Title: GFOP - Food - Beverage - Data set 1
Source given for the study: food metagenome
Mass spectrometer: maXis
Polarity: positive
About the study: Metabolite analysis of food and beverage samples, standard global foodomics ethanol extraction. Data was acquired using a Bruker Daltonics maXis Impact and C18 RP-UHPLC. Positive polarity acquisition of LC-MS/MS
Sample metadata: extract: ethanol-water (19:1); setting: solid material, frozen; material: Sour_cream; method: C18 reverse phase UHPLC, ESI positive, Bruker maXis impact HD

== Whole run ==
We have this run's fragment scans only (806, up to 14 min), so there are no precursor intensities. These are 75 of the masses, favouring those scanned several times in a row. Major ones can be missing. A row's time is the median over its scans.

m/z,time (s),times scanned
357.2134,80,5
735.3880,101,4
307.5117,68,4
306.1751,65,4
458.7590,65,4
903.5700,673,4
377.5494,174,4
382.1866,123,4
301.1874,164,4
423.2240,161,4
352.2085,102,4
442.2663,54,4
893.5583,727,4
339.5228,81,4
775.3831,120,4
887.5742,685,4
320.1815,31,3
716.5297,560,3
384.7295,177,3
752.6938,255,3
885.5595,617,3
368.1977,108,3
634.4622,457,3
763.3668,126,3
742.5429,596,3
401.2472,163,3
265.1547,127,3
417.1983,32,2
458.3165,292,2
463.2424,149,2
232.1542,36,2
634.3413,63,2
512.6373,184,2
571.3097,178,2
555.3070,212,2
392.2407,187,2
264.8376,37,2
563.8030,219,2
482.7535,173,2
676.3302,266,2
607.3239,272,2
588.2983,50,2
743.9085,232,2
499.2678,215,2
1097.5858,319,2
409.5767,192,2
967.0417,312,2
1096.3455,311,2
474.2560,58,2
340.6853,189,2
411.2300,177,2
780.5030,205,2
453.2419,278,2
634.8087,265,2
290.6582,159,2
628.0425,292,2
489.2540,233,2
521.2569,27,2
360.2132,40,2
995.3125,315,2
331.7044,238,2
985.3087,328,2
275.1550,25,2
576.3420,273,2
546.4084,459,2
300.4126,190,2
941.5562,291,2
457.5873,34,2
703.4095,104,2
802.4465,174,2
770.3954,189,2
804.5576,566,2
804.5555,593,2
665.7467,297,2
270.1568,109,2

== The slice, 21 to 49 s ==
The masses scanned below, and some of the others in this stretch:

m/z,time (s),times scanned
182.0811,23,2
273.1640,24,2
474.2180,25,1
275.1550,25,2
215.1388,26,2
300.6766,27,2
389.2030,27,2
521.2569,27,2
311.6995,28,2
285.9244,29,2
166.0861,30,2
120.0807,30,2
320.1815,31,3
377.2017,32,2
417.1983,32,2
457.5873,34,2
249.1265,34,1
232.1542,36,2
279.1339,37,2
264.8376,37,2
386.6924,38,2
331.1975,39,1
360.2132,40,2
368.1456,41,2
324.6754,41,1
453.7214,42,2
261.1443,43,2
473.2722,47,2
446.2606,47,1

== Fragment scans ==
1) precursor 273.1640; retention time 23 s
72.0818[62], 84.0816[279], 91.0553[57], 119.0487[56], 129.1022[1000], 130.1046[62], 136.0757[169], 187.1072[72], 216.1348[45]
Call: Low-mass fragments fit 84.0816 C5H10N+. Possible markers: 84.0816 (lysine or pipecolate immonium). Candidate ion formulas, none certain: C13H25N2O2S+ 0.09. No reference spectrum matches.

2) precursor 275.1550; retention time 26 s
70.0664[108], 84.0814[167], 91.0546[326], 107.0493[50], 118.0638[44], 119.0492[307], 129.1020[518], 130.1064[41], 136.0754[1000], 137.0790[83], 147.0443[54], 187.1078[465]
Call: Low-mass fragments fit 91.0546 C7H7+, 84.0814 C5H10N+. Possible markers: 91.0546 (benzyl or tropylium), 84.0814 (lysine or pipecolate immonium). Formula: undetermined. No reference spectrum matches.

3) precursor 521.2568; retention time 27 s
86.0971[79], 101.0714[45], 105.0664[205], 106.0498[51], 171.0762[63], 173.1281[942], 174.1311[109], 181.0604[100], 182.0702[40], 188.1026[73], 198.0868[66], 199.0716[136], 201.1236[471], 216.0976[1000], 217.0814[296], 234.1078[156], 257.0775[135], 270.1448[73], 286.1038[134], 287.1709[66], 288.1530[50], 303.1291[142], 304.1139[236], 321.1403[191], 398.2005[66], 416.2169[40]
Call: C20H37N6O10+; most likely C20H36N6O10 as [M+H]+. No structure assigned.
Assigned peaks:
321.1403 = C11H21N4O7+
304.1139 = C11H18N3O7+
303.1291 = C10H23O10+
288.1530 = C7H22N5O7+
287.1709 = C12H23N4O4+
286.1038 = C11H16N3O6+
270.1448 = C12H20N3O4+
217.0814 = C8H13N2O5+
216.0976 = C8H14N3O4+
201.1236 = C9H17N2O3+
199.0716 = C8H11N2O4+
198.0868 = C8H12N3O3+
188.1026 = C7H14N3O3+
181.0604 = C8H9N2O3+
173.1281 = C8H17N2O2+
171.0762 = C7H11N2O3+
106.0498 = C3H8NO3+
105.0664 = C3H9N2O2+
101.0714 = C4H9N2O+
86.0971 = C5H12N+

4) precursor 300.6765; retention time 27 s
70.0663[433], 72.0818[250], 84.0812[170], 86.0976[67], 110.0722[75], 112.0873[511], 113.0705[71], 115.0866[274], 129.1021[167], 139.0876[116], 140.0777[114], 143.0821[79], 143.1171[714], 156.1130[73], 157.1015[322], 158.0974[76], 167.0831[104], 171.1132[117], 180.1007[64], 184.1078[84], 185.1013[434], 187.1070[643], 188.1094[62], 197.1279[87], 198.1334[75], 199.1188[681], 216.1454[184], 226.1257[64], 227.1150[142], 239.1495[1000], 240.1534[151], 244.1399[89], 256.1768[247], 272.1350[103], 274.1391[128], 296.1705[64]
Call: Low-mass fragments fit 84.0812 C5H10N+. Possible markers: 84.0812 (lysine or pipecolate immonium). Formula: undetermined. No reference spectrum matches.

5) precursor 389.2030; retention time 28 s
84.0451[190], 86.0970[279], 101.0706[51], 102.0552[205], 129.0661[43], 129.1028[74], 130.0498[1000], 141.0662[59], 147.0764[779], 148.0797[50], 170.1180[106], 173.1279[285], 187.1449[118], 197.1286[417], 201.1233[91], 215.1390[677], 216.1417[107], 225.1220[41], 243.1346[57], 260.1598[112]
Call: C16H29N4O7+; most likely C16H28N4O7 as [M+H]+. No structure assigned. Class: Polypeptides.
Candidates for C16H28N4O7 [M+H]+, with the chance of each:
Glu-Leu-Gln, CC(C)CC(NC(=O)C(N)CCC(=O)O)C(=O)NC(CCC(N)=O)C(=O)O (15%)
not listed (85%)
Assigned peaks:
243.1346 = C11H19N2O4+
215.1390 = C10H19N2O3+
201.1233 = C9H17N2O3+
197.1286 = C10H17N2O2+
187.1449 = C9H19N2O2+
173.1279 = C8H17N2O2+
170.1180 = C9H16NO2+
147.0764 = C5H11N2O3+
141.0662 = C6H9N2O2+
130.0498 = C5H8NO3+
129.1028 = C6H13N2O+
129.0661 = C5H9N2O2+
102.0552 = C4H8NO2+
101.0706 = C4H9N2O+
86.0970 = C5H12N+
84.0451 = C4H6NO+

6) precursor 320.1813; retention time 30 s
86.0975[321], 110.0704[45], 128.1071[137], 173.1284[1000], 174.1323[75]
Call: C13H26N3O6+; most likely C13H25N3O6 as [M+H]+. No structure assigned.
Assigned peaks:
173.1284 = C8H17N2O2+
128.1071 = C7H14NO+
86.0975 = C5H12N+

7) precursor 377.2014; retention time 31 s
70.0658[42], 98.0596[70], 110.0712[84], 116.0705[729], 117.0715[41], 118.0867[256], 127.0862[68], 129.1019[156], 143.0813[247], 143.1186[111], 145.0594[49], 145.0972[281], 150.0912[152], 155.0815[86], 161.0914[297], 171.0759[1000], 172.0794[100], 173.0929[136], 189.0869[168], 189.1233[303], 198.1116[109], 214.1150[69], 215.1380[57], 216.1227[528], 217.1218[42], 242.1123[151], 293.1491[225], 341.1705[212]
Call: Best ion formula, uncertain: C15H29N4O7+.
Candidates for C15H28N4O7 [M+H]+, with the chance of each:
CC(NC(=O)C(NC(=O)C(N)CO)C(C)O)C(=O)NC(C(=O)O)C(C)C (in silico) (15%)
not listed (85%)
Assigned peaks:
216.1227 = C10H18NO4+
198.1116 = C8H14N4O2+•
189.1233 = C8H17N2O3+
189.0869 = C7H13N2O4+
173.0929 = C7H13N2O3+
171.0759 = C7H11N2O3+
161.0914 = C6H13N2O3+
155.0815 = C7H11N2O2+
150.0912 = C9H12NO+
145.0972 = C6H13N2O2+
143.1186 = C7H15N2O+
143.0813 = C6H11N2O2+
129.1019 = C6H13N2O+
127.0862 = C6H11N2O+
118.0867 = C5H12NO2+
116.0705 = C5H10NO2+
110.0712 = C5H8N3+
98.0596 = C5H8NO+
70.0658 = C4H8N+

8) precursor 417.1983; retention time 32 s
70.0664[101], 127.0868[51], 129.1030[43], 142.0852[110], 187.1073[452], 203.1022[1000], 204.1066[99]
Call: C17H29N4O8+; most likely C17H28N4O8 as [M+H]+. No structure assigned.
Candidates for C17H28N4O8 [M+H]+, with the chance of each:
CC(C)C(NC(=O)C(N)CC(=O)O)C(=O)N1CCCC1C(=O)NC(CO)C(=O)O (in silico) (16%)
not listed (84%)
Assigned peaks:
203.1022 = C8H15N2O4+
187.1073 = C8H15N2O3+
129.1030 = C6H13N2O+
127.0868 = C6H11N2O+

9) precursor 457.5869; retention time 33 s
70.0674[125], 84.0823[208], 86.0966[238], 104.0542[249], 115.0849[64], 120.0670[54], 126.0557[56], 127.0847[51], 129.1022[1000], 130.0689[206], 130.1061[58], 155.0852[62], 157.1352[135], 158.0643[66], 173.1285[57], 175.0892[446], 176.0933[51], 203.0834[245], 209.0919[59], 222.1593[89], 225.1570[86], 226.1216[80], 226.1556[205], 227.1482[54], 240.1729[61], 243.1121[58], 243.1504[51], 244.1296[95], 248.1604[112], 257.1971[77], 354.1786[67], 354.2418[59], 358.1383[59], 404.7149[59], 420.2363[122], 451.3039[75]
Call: Low-mass fragments fit 155.0852 C12H11+, 126.0557 C6H8NO2+, 86.0966 C5H12N+. Possible markers: 86.0966 (leucine or isoleucine immonium). Formula: undetermined. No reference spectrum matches.

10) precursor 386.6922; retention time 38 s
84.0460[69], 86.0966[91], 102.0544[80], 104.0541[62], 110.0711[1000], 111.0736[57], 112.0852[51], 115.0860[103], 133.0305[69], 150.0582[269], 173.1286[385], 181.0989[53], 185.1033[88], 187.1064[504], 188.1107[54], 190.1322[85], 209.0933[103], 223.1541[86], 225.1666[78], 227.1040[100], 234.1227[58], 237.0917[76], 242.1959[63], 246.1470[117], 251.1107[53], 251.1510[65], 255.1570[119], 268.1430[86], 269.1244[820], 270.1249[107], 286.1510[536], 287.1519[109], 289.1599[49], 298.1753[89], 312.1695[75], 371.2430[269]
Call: Low-mass fragments fit 173.1286 C8H17N2O2+, 110.0711 C5H8N3+, 86.0966 C5H12N+. Possible markers: 110.0711 (histidine immonium). Formula: undetermined. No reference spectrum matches.

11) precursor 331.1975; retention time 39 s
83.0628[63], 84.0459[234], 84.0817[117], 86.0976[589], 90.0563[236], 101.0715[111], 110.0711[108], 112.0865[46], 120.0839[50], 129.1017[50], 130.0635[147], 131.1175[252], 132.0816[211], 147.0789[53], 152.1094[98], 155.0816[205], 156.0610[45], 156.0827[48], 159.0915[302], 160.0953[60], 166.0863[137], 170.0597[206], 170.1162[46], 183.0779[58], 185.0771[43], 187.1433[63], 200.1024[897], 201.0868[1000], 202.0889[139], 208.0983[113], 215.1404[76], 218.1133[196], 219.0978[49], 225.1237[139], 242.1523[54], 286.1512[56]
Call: C14H27N4O5+; most likely C14H26N4O5 as [M+H]+. No structure assigned.
Candidates for C14H26N4O5 [M+H]+, with the chance of each:
Leu-Gln-Ala, CC(C)CC(N)C(=O)NC(CCC(N)=O)C(=O)NC(C)C(=O)O (6%)
Ile-Gln-Ala, CCC(C)C(N)C(=O)NC(CCC(N)=O)C(=O)NC(C)C(=O)O (5%)
not listed (89%)
Assigned peaks:
225.1237 = C11H17N2O3+
219.0978 = C8H15N2O5+
218.1133 = C8H16N3O4+
215.1404 = C10H19N2O3+
201.0868 = C8H13N2O4+
200.1024 = C8H14N3O3+
170.0597 = C11H8NO+
166.0863 = C9H12NO2+
159.0915 = C10H11N2+
155.0816 = C7H11N2O2+
132.0816 = C9H10N+
131.1175 = C6H15N2O+
129.1017 = C6H13N2O+
112.0865 = C5H10N3+
110.0711 = C5H8N3+
101.0715 = C4H9N2O+
84.0817 = C5H10N+

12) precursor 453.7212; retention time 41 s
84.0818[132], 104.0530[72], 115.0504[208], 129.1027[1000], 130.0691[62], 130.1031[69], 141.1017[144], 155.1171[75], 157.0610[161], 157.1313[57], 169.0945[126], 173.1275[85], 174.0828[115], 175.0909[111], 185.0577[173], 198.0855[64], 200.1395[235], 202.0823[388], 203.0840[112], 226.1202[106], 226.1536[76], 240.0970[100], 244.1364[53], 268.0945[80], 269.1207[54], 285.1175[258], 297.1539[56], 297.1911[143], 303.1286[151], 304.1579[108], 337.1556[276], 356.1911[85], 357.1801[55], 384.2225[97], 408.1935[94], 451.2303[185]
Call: Low-mass fragments fit 157.0610 C6H9N2O3+, 129.1027 C6H13N2O+, 115.0504 C4H7N2O2+. Formula: undetermined. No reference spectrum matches.

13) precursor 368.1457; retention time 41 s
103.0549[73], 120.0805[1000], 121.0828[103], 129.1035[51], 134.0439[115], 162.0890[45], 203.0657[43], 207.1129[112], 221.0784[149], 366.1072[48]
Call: Tentatively Phe-Ser-Asp, NC(Cc1ccccc1)C(=O)NC(CO)C(=O)NC(CC(=O)O)C(=O)O or a related isomer (C16H21N3O7, [M+H]+).
Assigned peaks:
207.1129 = C11H15N2O2+
203.0657 = C7H11N2O5+
120.0805 = C8H10N+
103.0549 = C8H7+

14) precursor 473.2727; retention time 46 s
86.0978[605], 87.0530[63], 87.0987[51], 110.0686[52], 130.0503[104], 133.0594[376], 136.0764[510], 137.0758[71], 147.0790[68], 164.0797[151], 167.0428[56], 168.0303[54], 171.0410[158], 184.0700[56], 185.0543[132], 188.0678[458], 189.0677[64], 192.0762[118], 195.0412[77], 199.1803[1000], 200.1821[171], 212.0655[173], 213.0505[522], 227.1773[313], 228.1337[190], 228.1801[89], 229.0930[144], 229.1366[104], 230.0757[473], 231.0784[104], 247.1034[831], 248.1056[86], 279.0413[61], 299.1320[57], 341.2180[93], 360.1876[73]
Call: C20H37N6O7+; most likely C20H36N6O7 as [M+H]+. No structure assigned.
Candidates for C20H36N6O7 [M+H]+, with the chance of each:
CCC(C)C(NC(=O)C(N)CC(C)C)C(=O)NC(CC(N)=O)C(=O)NC(CC(N)=O)C(=O)O (in silico) (4%)
CCC(C)C(N)C(=O)NC(C(=O)NC(CC(N)=O)C(=O)NC(CC(N)=O)C(=O)O)C(C)CC (in silico) (3%)
CCC(C)C(N)C(=O)NC(CC(C)C)C(=O)NC(CC(N)=O)C(=O)NC(CC(N)=O)C(=O)O (in silico) (3%)
not listed (90%)
Assigned peaks:
360.1876 = C14H26N5O6+
341.2180 = C16H29N4O4+
299.1320 = C7H19N6O7+
247.1034 = C8H15N4O5+
230.0757 = C6H10N6O4+•
229.0930 = C8H13N4O4+
213.0505 = C8H9N2O5+
212.0655 = C6H8N6O3+•
199.1803 = C11H23N2O+
192.0762 = C9H10N3O2+
188.0678 = C6H10N3O4+
136.0764 = C8H10NO+
130.0503 = C5H8NO3+

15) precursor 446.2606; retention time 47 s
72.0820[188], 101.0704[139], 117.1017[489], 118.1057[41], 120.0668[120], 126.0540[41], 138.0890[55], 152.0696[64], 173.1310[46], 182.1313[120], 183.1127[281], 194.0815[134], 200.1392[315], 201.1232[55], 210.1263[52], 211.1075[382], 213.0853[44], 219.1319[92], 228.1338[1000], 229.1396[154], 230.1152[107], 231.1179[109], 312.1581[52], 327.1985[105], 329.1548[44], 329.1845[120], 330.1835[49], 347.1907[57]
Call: C19H36N5O7+; most likely C19H35N5O7 as [M+H]+. No structure assigned.
Candidates for C19H35N5O7 [M+H]+, with the chance of each:
CC(C)C(N)C(=O)NC(CCC(N)=O)C(=O)NC(C(=O)NC(C(=O)O)C(C)O)C(C)C (in silico) (19%)
not listed (81%)
Assigned peaks:
228.1338 = C10H18N3O3+
211.1075 = C10H15N2O3+
201.1232 = C9H17N2O3+
200.1392 = C9H18N3O2+
194.0815 = C10H12NO3+
183.1127 = C9H15N2O2+
117.1017 = C5H13N2O+
101.0704 = C4H9N2O+

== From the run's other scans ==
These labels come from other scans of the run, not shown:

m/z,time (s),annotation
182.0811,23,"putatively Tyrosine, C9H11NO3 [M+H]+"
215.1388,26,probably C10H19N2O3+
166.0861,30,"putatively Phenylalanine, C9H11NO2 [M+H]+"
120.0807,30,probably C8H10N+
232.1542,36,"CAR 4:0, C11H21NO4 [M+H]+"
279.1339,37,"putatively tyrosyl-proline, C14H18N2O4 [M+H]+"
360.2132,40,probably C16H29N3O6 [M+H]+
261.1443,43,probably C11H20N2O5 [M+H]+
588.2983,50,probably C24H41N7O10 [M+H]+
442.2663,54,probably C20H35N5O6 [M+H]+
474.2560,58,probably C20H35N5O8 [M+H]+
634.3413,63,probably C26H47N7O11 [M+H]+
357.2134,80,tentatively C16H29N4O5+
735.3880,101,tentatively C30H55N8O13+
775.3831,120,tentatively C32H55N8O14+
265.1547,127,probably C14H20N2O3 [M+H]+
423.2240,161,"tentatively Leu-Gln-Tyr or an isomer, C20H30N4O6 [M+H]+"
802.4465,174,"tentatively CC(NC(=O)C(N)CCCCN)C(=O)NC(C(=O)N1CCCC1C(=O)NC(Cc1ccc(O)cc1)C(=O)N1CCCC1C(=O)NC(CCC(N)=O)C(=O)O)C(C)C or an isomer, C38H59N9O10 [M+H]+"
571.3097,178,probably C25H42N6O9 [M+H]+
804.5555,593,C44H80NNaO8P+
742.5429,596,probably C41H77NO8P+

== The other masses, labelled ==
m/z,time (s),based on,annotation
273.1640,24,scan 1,unassigned
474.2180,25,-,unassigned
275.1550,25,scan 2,unassigned
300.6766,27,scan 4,unassigned
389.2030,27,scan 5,probably C16H28N4O7 [M+H]+
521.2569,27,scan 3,probably C20H36N6O10 [M+H]+
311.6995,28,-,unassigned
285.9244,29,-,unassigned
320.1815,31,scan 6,probably C13H25N3O6 [M+H]+
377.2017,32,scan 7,tentatively C15H29N4O7+
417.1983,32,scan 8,probably C17H28N4O8 [M+H]+
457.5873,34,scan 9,unassigned
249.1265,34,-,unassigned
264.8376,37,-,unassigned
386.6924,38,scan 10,unassigned
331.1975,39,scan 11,probably C14H26N4O5 [M+H]+
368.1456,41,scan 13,"tentatively Phe-Ser-Asp or an isomer, C16H21N3O7 [M+H]+"
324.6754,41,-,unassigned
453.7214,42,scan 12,unassigned
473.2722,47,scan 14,probably C20H36N6O7 [M+H]+
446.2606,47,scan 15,probably C19H35N5O7 [M+H]+
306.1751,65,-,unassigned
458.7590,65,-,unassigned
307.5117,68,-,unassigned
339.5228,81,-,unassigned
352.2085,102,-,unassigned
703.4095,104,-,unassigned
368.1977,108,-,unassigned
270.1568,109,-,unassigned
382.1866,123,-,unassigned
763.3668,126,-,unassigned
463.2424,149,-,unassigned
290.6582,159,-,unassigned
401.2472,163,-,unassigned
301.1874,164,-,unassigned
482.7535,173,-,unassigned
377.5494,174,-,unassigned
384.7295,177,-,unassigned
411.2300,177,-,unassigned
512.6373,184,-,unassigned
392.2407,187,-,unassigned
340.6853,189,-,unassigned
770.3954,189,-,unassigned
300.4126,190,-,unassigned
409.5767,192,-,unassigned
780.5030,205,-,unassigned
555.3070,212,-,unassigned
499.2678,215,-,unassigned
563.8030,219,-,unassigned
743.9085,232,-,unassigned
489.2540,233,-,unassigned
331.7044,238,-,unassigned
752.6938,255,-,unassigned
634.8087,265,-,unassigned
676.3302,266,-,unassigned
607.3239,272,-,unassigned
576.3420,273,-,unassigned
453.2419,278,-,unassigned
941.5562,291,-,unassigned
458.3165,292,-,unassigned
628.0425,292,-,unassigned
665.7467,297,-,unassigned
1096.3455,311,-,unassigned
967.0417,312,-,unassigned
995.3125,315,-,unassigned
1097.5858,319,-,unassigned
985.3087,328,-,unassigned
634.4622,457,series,"likely a PEG-type polymer or detergent, in a series 44.026 Da apart in neutral mass"
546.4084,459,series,"likely a PEG-type polymer or detergent, in a series 44.026 Da apart in neutral mass"
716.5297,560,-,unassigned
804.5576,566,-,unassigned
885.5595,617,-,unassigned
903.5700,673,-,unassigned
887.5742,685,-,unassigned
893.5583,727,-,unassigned